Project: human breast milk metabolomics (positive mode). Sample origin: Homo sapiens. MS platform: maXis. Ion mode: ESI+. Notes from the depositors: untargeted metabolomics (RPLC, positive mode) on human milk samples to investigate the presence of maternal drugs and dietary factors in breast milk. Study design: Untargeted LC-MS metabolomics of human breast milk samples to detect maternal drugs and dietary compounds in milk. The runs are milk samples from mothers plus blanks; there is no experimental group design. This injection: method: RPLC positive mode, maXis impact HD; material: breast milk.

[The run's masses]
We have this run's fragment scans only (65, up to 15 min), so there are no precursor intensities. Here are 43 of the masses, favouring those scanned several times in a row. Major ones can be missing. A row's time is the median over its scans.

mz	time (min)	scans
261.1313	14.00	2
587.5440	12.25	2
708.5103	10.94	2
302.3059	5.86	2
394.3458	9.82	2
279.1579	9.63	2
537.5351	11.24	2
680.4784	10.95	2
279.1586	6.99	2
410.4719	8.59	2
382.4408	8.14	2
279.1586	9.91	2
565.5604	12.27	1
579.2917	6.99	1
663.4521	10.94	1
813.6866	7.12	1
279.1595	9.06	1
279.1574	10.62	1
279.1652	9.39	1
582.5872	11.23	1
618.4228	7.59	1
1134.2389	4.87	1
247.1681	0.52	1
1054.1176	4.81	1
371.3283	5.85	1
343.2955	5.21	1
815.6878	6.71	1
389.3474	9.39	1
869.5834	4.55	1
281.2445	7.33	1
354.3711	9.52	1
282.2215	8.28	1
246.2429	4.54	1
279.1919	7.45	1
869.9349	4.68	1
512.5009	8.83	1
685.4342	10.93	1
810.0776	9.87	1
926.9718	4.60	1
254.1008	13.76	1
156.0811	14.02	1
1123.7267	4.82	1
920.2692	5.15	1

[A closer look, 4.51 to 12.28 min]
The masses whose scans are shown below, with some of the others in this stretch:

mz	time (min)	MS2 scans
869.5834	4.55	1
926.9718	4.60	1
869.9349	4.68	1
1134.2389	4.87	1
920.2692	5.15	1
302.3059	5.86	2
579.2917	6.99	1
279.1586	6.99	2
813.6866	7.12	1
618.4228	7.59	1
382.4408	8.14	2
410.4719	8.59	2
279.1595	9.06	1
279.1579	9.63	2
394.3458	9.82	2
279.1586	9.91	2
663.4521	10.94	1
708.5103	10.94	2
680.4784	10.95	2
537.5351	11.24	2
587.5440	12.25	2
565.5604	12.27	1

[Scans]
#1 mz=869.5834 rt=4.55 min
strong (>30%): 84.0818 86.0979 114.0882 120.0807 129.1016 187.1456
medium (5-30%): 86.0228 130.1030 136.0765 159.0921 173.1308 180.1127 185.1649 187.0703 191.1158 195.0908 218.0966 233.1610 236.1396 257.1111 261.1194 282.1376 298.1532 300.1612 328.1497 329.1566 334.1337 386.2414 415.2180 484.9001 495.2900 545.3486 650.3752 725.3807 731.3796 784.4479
By mass alone: 86.0979 C5H12N+, 86.0228 C3H4NO2+, 84.0818 C5H10N+. Possible markers: 86.0979 (leucine or isoleucine immonium), 84.0818 (lysine or pipecolate immonium).

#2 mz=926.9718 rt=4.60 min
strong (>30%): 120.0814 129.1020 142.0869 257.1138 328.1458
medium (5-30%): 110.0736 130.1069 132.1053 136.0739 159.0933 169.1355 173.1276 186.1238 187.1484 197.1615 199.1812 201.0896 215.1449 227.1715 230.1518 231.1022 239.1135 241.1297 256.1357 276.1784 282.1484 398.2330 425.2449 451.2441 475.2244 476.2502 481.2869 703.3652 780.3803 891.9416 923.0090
Precursor loses H2O + NH3 to 891.9416. By mass alone: 169.1355 C9H17N2O+, 120.0814 C8H10N+. Possible markers: 120.0814 (phenylalanine immonium).

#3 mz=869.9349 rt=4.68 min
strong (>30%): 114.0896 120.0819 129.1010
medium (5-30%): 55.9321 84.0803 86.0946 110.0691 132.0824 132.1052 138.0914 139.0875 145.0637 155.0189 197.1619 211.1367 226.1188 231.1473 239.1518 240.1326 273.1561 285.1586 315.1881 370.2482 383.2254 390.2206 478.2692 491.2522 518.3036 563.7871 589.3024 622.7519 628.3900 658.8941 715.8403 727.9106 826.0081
By mass alone: 120.0819 C8H10N+, 84.0803 C5H10N+. Possible markers: 120.0819 (phenylalanine immonium), 84.0803 (lysine or pipecolate immonium).

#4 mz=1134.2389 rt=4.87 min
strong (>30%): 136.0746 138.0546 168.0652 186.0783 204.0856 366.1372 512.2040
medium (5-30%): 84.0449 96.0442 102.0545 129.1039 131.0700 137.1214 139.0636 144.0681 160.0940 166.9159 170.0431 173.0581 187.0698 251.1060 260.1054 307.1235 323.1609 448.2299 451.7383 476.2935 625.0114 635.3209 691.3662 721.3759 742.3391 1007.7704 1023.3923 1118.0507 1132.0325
By mass alone: 129.1039 C6H13N2O+, 102.0545 C4H8NO2+, 84.0449 C4H6NO+.

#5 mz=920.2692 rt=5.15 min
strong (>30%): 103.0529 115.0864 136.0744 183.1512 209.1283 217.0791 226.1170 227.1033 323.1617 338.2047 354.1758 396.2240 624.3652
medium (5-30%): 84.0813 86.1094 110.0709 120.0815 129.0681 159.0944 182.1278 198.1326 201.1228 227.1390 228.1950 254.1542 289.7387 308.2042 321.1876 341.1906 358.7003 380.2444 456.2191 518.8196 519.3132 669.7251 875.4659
By mass alone: 120.0815 C8H10N+, 115.0864 C5H11N2O+, 84.0813 C5H10N+. Possible markers: 120.0815 (phenylalanine immonium), 84.0813 (lysine or pipecolate immonium).

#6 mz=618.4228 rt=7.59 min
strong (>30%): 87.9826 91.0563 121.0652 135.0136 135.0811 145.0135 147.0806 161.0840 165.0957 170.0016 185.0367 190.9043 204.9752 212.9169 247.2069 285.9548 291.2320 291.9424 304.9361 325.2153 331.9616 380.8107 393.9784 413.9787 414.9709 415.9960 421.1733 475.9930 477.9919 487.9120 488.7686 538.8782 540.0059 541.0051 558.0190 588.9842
Best ion formula, uncertain: C32H60NO10+. This spectrum alone may not be enough to confirm it. Much of the strong signal is not assigned to this ion.

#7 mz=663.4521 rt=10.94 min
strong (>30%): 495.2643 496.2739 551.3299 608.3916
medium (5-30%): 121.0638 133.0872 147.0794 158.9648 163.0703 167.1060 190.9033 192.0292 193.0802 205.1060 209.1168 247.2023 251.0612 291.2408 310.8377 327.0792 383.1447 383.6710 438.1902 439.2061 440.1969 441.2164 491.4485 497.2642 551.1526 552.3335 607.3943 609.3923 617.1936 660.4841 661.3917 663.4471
[M+H]+ of C42H63O4P; best candidate, uncertain: Tris(2,4-di-tert-butylphenyl)phosphate, CC(C)(C)c1ccc(OP(=O)(Oc2ccc(C(C)(C)C)cc2C(C)(C)C)Oc2ccc(C(C)(C)C)cc2C(C)(C)C)c(C(C)(C)C)c1. Class: Organic phosphoric acids and derivatives.
Peak assignments: 607.3943 C38H56O4P+ loss of C4H8 | 551.3299 C34H48O4P+ | 495.2643 C30H40O4P+ | 441.2164 C26H34O4P+ | 439.2061 C26H32O4P+ | 383.1447 C22H24O4P+ | 147.0794 C10H11O+ | 121.0638 C8H9O+
Structure candidates for C42H63O4P [M+H]+, most likely first: 0.52 Tris(2,4-di-tert-butylphenyl)phosphate, CC(C)(C)c1ccc(OP(=O)(Oc2ccc(C(C)(C)C)cc2C(C)(C)C)Oc2ccc(C(C)(C)C)cc2C(C)(C)C)c(C(C)(C)C)c1 | 0.10 tris(2,6-ditert-butylphenyl) phosphate, CC(C)(C)c1cccc(C(C)(C)C)c1OP(=O)(Oc1c(C(C)(C)C)cccc1C(C)(C)C)Oc1c(C(C)(C)C)cccc1C(C)(C)C | 0.03 tris(2,3-ditert-butylphenyl) phosphate, CC(C)(C)c1cccc(OP(=O)(Oc2cccc(C(C)(C)C)c2C(C)(C)C)Oc2cccc(C(C)(C)C)c2C(C)(C)C)c1C(C)(C)C | 0.03 tris(2,5-ditert-butylphenyl) phosphate, CC(C)(C)c1ccc(C(C)(C)C)c(OP(=O)(Oc2cc(C(C)(C)C)ccc2C(C)(C)C)Oc2cc(C(C)(C)C)ccc2C(C)(C)C)c1 | 0.32 not listed

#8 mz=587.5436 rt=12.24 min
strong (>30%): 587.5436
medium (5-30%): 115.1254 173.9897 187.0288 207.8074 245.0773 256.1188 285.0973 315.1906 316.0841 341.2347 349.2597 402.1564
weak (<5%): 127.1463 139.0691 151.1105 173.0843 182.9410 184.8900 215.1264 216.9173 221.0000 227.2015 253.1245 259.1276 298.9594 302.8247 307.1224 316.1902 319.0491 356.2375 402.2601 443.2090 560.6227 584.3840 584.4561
Ion formula C36H72N2NaO2+; adduct and structure open. This ion alone may not settle the call.

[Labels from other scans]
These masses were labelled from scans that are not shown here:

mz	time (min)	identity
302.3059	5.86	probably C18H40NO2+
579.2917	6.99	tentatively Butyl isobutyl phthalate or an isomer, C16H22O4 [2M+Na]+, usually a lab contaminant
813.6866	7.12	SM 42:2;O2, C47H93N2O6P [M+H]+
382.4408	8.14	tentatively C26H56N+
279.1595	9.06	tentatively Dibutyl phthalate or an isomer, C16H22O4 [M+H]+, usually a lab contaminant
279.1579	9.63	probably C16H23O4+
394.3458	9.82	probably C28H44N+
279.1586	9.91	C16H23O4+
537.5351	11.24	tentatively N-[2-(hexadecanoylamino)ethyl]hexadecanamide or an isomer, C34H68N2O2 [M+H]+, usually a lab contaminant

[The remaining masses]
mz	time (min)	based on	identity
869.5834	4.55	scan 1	unknown
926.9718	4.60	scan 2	unknown
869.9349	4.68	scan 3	unknown
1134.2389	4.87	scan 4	unknown
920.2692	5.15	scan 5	unknown
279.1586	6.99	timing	probably [M+H]+ of the molecule that gives 579.2917 (tentatively Butyl isobutyl phthalate or an isomer), usually a lab contaminant
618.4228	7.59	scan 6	tentatively C32H60NO10+ (the spectrum may be mixed)
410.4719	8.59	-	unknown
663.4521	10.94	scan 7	tentatively Tris(2,4-di-tert-butylphenyl)phosphate, C42H63O4P [M+H]+, usually a lab contaminant
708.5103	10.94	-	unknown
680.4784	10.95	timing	probably [M+NH4]+ of the molecule that gives 663.4521 (tentatively Tris(2,4-di-tert-butylphenyl)phosphate), usually a lab contaminant
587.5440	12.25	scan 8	probably C36H72N2NaO2+
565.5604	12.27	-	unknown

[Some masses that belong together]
- At 6.99 min, 2 masses probably come from one molecule, tentatively Butyl isobutyl phthalate or an isomer (C16H22O4), usually a lab contaminant: 579.2917 [2M+Na]+ and 279.1586 [M+H]+.
- At 10.94 min, 2 masses probably come from one molecule, tentatively Tris(2,4-di-tert-butylphenyl)phosphate (C42H63O4P), usually a lab contaminant: 663.4521 [M+H]+ and 680.4784 [M+NH4]+.